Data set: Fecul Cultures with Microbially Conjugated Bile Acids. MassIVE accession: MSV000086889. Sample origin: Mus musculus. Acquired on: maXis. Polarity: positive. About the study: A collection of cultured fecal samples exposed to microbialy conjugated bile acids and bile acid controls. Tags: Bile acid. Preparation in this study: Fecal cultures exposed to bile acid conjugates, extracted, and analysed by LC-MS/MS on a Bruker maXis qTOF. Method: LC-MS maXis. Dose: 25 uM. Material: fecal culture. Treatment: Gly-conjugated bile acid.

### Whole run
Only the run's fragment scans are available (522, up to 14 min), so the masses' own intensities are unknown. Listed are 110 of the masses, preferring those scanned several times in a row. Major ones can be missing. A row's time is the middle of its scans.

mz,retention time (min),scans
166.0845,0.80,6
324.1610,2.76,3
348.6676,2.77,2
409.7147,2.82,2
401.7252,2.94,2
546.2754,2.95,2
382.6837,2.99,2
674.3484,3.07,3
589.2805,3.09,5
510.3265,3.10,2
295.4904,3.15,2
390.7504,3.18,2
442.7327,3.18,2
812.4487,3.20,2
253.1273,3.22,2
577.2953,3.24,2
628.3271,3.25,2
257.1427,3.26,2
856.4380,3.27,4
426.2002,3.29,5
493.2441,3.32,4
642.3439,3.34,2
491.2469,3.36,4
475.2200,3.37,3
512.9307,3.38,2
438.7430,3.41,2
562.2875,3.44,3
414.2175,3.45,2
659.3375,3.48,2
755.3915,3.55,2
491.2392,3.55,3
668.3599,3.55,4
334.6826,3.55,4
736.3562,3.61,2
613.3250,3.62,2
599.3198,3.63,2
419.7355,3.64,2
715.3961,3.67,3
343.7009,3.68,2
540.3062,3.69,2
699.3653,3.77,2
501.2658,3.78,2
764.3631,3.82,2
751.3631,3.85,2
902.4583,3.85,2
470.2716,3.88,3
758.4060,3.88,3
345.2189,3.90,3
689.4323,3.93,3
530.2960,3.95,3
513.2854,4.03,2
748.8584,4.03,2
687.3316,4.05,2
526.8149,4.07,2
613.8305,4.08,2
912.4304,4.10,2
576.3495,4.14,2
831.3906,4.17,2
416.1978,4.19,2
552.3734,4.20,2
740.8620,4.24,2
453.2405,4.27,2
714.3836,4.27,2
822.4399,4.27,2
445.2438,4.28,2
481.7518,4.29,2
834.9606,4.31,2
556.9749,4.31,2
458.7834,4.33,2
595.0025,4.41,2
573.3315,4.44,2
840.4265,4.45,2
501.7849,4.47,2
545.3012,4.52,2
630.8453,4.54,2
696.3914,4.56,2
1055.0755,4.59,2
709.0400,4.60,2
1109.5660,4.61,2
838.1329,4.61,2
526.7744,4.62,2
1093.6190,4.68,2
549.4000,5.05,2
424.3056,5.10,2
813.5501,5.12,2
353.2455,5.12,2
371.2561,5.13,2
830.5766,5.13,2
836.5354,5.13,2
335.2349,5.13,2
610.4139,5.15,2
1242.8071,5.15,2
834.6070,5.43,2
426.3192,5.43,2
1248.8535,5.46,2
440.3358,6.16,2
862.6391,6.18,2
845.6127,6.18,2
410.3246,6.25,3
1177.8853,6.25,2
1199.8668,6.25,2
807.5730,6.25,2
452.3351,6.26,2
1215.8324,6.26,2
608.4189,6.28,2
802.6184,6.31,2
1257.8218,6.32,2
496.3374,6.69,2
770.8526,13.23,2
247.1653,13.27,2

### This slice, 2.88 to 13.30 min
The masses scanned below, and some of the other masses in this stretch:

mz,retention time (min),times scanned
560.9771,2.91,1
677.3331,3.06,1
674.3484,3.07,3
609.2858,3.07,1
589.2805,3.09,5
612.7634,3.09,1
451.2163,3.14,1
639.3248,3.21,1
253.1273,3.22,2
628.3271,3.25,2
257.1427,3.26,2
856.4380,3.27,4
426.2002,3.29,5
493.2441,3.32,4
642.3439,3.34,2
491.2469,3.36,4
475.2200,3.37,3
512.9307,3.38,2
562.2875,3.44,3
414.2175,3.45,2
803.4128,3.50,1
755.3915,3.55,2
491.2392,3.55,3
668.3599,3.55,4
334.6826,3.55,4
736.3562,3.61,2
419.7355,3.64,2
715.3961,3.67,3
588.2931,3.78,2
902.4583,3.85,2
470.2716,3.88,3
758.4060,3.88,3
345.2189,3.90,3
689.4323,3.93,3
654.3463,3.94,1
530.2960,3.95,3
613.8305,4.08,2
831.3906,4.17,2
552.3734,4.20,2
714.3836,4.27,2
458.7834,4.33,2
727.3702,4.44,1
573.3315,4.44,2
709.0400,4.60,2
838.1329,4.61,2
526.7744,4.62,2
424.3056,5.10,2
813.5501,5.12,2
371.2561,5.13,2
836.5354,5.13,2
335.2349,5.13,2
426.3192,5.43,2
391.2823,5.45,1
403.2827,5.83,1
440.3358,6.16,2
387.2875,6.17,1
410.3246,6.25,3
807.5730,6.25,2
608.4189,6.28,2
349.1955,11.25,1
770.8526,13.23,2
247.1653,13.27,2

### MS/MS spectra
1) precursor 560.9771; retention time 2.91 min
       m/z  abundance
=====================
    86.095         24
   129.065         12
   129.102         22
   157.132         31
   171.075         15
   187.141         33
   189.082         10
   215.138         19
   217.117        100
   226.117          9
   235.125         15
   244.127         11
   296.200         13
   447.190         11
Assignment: Low-mass fragments fit 86.095 C5H12N+.

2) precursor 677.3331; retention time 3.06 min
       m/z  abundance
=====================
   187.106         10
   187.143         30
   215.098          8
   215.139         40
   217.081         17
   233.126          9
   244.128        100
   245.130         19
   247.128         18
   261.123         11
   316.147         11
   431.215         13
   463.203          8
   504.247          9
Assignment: Ion C28H49N6O13+, likely [M+H]+ of C28H48N6O13; structure open. Confidence 0.91.
Fragment ions: 187.106: C8H15N2O3+ | 187.143: C9H19N2O2+ | 215.139: C13H17N3+• | 233.126: C13H17N2O2+ | 316.147: C13H22N3O6+

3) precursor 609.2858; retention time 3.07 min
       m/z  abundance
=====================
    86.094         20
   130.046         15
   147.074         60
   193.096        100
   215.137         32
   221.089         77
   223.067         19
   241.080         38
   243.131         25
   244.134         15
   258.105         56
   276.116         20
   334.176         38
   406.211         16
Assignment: Ion C27H41N6O10+, likely [M+H]+ of C27H40N6O10; structure open. Confidence 0.94. Likely class: Polypeptides.
Fragment ions: 147.074: C5H11N2O3+ | 193.096: C10H13N2O2+ | 215.137: C10H19N2O3+ | 221.089: C11H13N2O3+ | 258.105: C10H16N3O5+ | 276.116: C10H18N3O6+ | 334.176: C22H24NO2+
Possible structures for C27H40N6O10 [M+H]+ (probability): CC(C)CC(NC(=O)C(Cc1ccc(O)cc1)NC(=O)CN)C(=O)NC(CCC(=O)O)C(=O)NC(CCC(N)=O)C(=O)O (in silico), p=0.13 | none of these, p=0.87

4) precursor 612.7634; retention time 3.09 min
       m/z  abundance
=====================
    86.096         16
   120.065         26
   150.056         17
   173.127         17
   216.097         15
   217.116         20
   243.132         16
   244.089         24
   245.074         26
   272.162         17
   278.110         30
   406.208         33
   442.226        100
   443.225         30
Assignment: Low-mass fragments fit 86.096 C5H12N+.

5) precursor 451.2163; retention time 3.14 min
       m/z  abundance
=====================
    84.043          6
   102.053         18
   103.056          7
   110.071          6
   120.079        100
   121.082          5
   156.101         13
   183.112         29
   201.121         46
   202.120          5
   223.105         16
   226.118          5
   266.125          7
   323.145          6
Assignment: Ion C21H31N4O7+, likely [M+H]+ of C21H30N4O7; structure open. Confidence 0.94.
Fragment ions: 84.043: C4H6NO+ | 102.053: C4H8NO2+ | 110.071: C5H8N3+ | 120.079: C8H10N+ | 156.101: C8H14NO2+ | 201.121: C9H17N2O3+ | 202.120: C13H16NO+ | 223.105: C11H15N2O3+
Possible structures for C21H30N4O7 [M+H]+ (probability): CC(C)C(NC(=O)C(N)CCC(=O)O)C(=O)NC(Cc1ccccc1)C(=O)NCC(=O)O (in silico), p=0.23 | none of these, p=0.77

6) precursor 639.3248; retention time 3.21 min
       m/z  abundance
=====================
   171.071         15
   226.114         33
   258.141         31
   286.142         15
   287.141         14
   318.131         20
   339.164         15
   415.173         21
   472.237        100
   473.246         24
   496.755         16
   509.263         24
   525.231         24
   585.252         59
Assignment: Not annotated.

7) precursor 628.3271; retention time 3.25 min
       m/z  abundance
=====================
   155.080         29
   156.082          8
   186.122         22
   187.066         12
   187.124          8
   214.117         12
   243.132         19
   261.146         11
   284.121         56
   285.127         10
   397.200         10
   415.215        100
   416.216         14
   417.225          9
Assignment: Ion C27H46N7O10+, likely [M+H]+ of C27H45N7O10; structure open. Confidence 0.95.
Fragment ions: 155.080: C7H11N2O2+ | 186.122: C8H16N3O2+ | 214.117: C9H16N3O3+ | 261.146: C16H21O3+ | 415.215: C18H31N4O7+
Possible structures for C27H45N7O10 [M+H]+ (probability): CCC(C)C(NC(=O)C(CCC(=O)O)NC(=O)CNC(=O)C1CCCN1C(=O)C(NC(=O)C(N)CC(N)=O)C(C)C)C(=O)O (in silico), p=0.08 | CC(C)CC(NC(=O)C(CCC(=O)O)NC(=O)CNC(=O)C1CCCN1C(=O)C(NC(=O)C(N)CC(N)=O)C(C)C)C(=O)O (in silico), p=0.03 | none of these, p=0.89

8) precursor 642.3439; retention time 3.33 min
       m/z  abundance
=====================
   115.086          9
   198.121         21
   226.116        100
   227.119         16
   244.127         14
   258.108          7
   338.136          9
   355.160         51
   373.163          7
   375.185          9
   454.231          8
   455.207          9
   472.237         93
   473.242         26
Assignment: Ion C28H48N7O10+, likely [M+H]+ of C28H47N7O10; structure open. Confidence 0.95.
Fragment ions: 115.086: C5H11N2O+ | 198.121: C9H16N3O2+ | 226.116: C10H16N3O3+ | 454.231: C25H32N3O5+
Possible structures for C28H47N7O10 [M+H]+ (probability): CCC(C)C(NC(=O)CN)C(=O)N1CCCC1C(=O)NC(CCC(N)=O)C(=O)NC(CCC(=O)O)C(=O)NC(C(=O)O)C(C)C (in silico), p=0.10 | none of these, p=0.90

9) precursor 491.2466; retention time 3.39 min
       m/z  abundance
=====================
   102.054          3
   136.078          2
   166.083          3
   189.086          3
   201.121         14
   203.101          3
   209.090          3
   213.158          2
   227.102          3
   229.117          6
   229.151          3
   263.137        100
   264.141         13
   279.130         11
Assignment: Ion C24H35N4O7+, likely [M+H]+ of C24H34N4O7; structure open. Confidence 0.94.
Fragment ions: 201.121: C9H17N2O3+ | 229.117: C10H17N2O4+ | 263.137: C14H19N2O3+ | 279.130: C14H19N2O4+
Possible structures for C24H34N4O7 [M+H]+ (probability): CCC(C)C(NC(=O)C(N)CC(=O)O)C(=O)N1CCCC1C(=O)NC(Cc1ccccc1)C(=O)O, p=0.20 | CC(C)C(NC(=O)C(N)CCC(=O)O)C(=O)N1CCCC1C(=O)NC(Cc1ccccc1)C(=O)O (in silico), p=0.08 | none of these, p=0.72

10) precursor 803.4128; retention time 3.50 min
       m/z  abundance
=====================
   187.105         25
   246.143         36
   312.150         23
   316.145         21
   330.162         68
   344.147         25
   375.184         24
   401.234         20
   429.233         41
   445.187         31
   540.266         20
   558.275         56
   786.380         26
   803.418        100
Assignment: Neutral losses: NH3 to 786.380.

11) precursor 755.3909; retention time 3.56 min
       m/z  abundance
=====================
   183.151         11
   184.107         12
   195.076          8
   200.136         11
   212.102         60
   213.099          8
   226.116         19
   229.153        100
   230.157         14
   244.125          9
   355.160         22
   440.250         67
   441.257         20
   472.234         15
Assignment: Ion C33H55N8O12+, likely [M+H]+ of C33H54N8O12; structure open. Confidence 0.93.
Fragment ions: 184.107: C8H14N3O2+ | 213.099: C13H13N2O+ | 226.116: C10H16N3O3+ | 229.153: C11H21N2O3+ | 440.250: C25H34N3O4+

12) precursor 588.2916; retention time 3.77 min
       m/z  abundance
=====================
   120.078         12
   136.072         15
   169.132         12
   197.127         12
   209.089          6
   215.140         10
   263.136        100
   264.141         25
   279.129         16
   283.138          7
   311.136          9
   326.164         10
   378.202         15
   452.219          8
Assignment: Low-mass fragments fit 169.132 C9H17N2O+.

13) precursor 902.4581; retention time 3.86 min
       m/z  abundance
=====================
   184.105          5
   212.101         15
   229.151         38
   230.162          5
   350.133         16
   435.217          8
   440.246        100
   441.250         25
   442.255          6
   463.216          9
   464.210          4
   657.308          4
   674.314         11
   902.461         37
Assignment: Ion C42H64N9O13+, likely [M+H]+ of C42H63N9O13; structure open. Confidence 0.94.
Fragment ions: 184.105: C8H14N3O2+ | 212.101: C9H14N3O3+ | 229.151: C11H21N2O3+ | 230.162: C14H20N3+ | 902.461: C42H64N9O13+ precursor
Possible structures for C42H63N9O13 [M+H]+ (probability): CCC(C)C(NC(=O)C1CCCN1C(=O)C(CC(N)=O)NC(=O)C1CCCN1C(=O)C(NC(=O)C(CC(=O)O)NC(=O)C(CO)NC(=O)C(N)Cc1ccccc1)C(C)CC)C(=O)O, p=0.28 | none of these, p=0.72

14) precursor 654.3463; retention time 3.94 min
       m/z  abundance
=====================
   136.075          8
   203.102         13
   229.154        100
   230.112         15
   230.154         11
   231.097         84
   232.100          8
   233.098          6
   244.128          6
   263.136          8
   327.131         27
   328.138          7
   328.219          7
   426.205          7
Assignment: Ion C34H48N5O8+, likely [M+H]+ of C34H47N5O8; structure open. Confidence 0.95.
Fragment ions: 136.075: C8H10NO+ | 203.102: C8H15N2O4+ | 229.154: C14H19N3+• | 230.112: C9H16N3O4+ | 231.097: C12H13N3O2+• | 263.136: C14H19N2O3+ | 327.131: C18H19N2O4+ | 328.219: C16H30N3O4+ | 426.205: C21H32NO8+

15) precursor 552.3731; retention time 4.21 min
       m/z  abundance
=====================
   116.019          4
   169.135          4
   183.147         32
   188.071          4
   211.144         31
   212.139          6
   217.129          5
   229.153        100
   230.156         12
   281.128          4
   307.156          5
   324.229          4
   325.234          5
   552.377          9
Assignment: Ion C28H50N5O6+, likely [M+H]+ of C28H49N5O6; structure open. Confidence 0.93.
Fragment ions: 183.147: C10H19N2O+ | 229.153: C11H21N2O3+ | 281.128: C22H17+ | 307.156: C11H23N4O6+ | 325.234: C19H33O4+
Possible structures for C28H49N5O6 [M+H]+ (probability): CC(C)CC(N)C(=O)N1CCCC1C(=O)NC(CC(C)C)C(=O)N1CCCC1C(=O)NC(CC(C)C)C(=O)O, p=0.17 | CCC(C)C(N)C(=O)N1CCCC1C(=O)NC(C(=O)N1CCCC1C(=O)NC(C(=O)O)C(C)CC)C(C)CC (in silico), p=0.16 | none of these, p=0.67

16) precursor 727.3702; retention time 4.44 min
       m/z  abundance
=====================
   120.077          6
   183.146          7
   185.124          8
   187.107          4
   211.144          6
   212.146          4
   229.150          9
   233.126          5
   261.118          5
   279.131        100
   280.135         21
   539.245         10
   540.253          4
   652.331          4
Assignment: C39H48FN8O5+ fits the precursor's mass; [M+H]+ of C39H47FN8O5. Structure not assigned.
Fragment ions: 211.144: C8H20FN2O3+

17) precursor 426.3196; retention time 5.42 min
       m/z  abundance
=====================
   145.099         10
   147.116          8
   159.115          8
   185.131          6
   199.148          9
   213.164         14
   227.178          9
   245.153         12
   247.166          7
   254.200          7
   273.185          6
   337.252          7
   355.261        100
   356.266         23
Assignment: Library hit: cholic acid; C24H40O5; [M+NH4]+; CC(CCC(=O)O)C1CCC2C3C(O)CC4CC(O)CCC4(C)C3CC(O)C12C. A positional isomer or stereoisomer could give the same spectrum.
Fragment ions: 145.099: C11H13+ | 147.116: C11H15+ | 159.115: C12H15+ | 185.131: C14H17+ | 227.178: C17H23+ | 355.261: C24H35O2+

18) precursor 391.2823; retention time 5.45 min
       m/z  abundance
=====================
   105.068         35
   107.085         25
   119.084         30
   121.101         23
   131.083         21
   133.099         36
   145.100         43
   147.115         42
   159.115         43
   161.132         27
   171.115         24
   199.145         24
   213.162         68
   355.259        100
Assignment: Elutes with scan 17, and the two masses fit one molecule, C24H40O5, as [M+NH4]+ there and [M+H-H2O]+ here. So this ion is probably C24H39O4+.
Fragment ions: 105.068: C8H9+ | 107.085: C8H11+ | 119.084: C9H11+ | 121.101: C9H13+ | 131.083: C10H11+ | 133.099: C10H13+ | 145.100: C11H13+ | 147.115: C11H15+ | 159.115: C12H15+ | 161.132: C12H17+ | 171.115: C13H15+ | 199.145: C15H19+ loss of C9H20O4 | 213.162: C16H21+ loss of C8H18O4 | 355.259: C24H35O2+ loss of 2 H2O
Possible structures (probability): CC(CCC(=O)O)C1CCC2C3CC(=O)C4CC(O)CCC4(C)C3CCC12C as [M+H]+, p=0.16 | 3beta,7beta-Dihydroxychol-5-en-24-oic Acid, CC(CCC(=O)O)C1CCC2C3C(O)C=C4CC(O)CCC4(C)C3CCC12C as [M+H]+, p=0.06 | Muricholic acid, CC(CCC(=O)O)C1CCC2C3C(O)C(O)C4CC(O)CCC4(C)C3CCC12C as [M+H-H2O]+, p=0.04 | 12alpha-hydroxy-3-oxo-5beta-cholan-24-oate, CC(CCC(=O)O)C1CCC2C3CCC4CC(=O)CCC4(C)C3CC(O)C12C as [M+H]+, p=0.04 | none of these, p=0.70

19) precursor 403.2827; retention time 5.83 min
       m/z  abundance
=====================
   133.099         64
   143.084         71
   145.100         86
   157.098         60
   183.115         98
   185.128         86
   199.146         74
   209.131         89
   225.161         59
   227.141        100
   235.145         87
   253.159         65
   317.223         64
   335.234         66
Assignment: Composition C25H39O4+; not identified further. Confidence 0.99. Likely class: Steroids and steroid derivatives.
Fragment ions: 133.099: C10H13+ | 143.084: C11H11+ | 145.100: C11H13+ | 183.115: C14H15+ | 199.146: C15H19+ | 209.131: C16H17+ | 225.161: C17H21+ loss of C8H18O4 | 227.141: C16H19O+ loss of C9H20O3 | 317.223: C24H29+ | 335.234: C24H31O+
Possible structures (probability): COC(=O)CCC(C)C1CCC2C3C(=O)CC4CC(O)CCC4(C)C3CC(O)C12C as [M+H-H2O]+, p=0.18 | COC(=O)CCC(C)C1CC(O)C2C3C(O)CC4CC(O)CCC4(C)C3CC(O)C12C as [M+H-2H2O]+, p=0.06 | none of these, p=0.76

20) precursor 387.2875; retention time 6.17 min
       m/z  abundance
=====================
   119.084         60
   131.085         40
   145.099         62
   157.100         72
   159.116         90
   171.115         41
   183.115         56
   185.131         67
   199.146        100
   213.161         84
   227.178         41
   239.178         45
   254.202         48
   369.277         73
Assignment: Composition C25H39O3+; not identified further. May be an in-source fragment. Confidence 1.00.
Fragment ions: 119.084: C9H11+ | 131.085: C10H11+ | 145.099: C11H13+ | 157.100: C12H13+ | 159.116: C12H15+ | 171.115: C13H15+ | 183.115: C14H15+ | 185.131: C14H17+ | 199.146: C15H19+ loss of C10H20O3 | 213.161: C16H21+ loss of C9H18O3 | 227.178: C17H23+ loss of C8H16O3 | 239.178: C18H23+ loss of C7H16O3 | 254.202: C19H26+• | 369.277: C25H37O2+ loss of H2O

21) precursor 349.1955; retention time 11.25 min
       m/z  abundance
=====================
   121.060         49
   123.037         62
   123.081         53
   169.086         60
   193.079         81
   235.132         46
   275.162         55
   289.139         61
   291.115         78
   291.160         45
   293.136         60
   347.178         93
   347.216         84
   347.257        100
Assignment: Not annotated.

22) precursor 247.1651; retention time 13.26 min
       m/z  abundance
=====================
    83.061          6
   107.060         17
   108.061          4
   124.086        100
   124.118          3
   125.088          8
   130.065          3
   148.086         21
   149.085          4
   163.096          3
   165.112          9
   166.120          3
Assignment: Best ion formula, uncertain: C12H19N6+. Confidence 0.74.
Fragment ions: 107.060: C6H7N2+ loss of C6H12N4 | 124.086: C6H10N3+ loss of C6H9N3 | 148.086: C8H10N3+ loss of C4H9N3 | 165.112: C8H13N4+ loss of C4H6N2

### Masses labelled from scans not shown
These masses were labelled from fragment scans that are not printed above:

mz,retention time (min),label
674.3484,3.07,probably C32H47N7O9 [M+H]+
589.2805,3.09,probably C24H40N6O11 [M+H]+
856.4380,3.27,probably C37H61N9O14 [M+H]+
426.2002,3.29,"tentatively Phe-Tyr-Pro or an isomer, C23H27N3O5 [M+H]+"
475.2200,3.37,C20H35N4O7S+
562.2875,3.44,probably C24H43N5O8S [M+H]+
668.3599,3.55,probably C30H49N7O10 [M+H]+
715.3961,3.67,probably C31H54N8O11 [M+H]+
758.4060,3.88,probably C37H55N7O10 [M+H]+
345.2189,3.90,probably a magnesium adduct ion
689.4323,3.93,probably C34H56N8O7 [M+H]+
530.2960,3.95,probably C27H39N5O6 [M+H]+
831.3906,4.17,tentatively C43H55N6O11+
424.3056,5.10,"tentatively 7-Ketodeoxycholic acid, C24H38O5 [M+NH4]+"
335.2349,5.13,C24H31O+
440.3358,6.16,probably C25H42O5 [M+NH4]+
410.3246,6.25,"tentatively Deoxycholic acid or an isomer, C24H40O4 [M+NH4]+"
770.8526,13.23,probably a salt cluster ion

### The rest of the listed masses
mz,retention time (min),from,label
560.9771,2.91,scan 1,unknown
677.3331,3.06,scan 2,probably C28H48N6O13 [M+H]+
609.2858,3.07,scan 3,probably C27H40N6O10 [M+H]+
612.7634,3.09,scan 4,unknown
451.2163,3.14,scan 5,probably C21H30N4O7 [M+H]+
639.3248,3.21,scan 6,unknown
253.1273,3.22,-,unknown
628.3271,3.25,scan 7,probably C27H45N7O10 [M+H]+
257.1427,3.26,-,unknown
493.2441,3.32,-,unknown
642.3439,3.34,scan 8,probably C28H47N7O10 [M+H]+
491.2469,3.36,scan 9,probably C24H34N4O7 [M+H]+
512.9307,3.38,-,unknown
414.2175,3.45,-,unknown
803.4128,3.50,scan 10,unknown
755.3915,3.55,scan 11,probably C33H54N8O12 [M+H]+
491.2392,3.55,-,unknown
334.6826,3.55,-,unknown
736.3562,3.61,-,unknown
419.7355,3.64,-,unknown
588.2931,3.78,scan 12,unknown
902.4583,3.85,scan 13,probably C42H63N9O13 [M+H]+
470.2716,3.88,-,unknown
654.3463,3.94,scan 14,probably C34H47N5O8 [M+H]+
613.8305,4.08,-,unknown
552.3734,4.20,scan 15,probably C28H49N5O6 [M+H]+
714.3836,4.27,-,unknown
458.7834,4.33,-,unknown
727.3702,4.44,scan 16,probably C39H47FN8O5 [M+H]+
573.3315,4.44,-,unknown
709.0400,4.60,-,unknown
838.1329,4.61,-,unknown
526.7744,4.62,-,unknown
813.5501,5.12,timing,probably [2M+H]+ of the molecule that gives 424.3056 (tentatively 7-Ketodeoxycholic acid)
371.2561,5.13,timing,probably [M+H-2H2O]+ of the molecule that gives 424.3056 (tentatively 7-Ketodeoxycholic acid)
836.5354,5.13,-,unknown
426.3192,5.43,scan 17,"putatively cholic acid, C24H40O5 [M+NH4]+"
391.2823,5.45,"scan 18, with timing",probably [M+H-H2O]+ of the molecule that gives 426.3192 (putatively cholic acid)
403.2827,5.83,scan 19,C25H39O4+
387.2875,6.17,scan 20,C25H39O3+
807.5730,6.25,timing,probably [2M+Na]+ of the molecule that gives 410.3246 (tentatively Deoxycholic acid or an isomer)
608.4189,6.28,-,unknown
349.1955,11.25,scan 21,unknown
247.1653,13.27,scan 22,tentatively C12H19N6+

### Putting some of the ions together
- At 5.10 min, 3 masses probably come from one molecule, tentatively 7-Ketodeoxycholic acid (C24H38O5): 424.3056 [M+NH4]+, 371.2561 [M+H-2H2O]+ and 813.5501 [2M+H]+.
- At 5.43 min, 2 masses probably come from one molecule, putatively cholic acid (C24H40O5): 426.3192 [M+NH4]+ and 391.2823 [M+H-H2O]+.
- At 6.25 min, 2 masses probably come from one molecule, tentatively Deoxycholic acid or an isomer (C24H40O4): 410.3246 [M+NH4]+ and 807.5730 [2M+Na]+.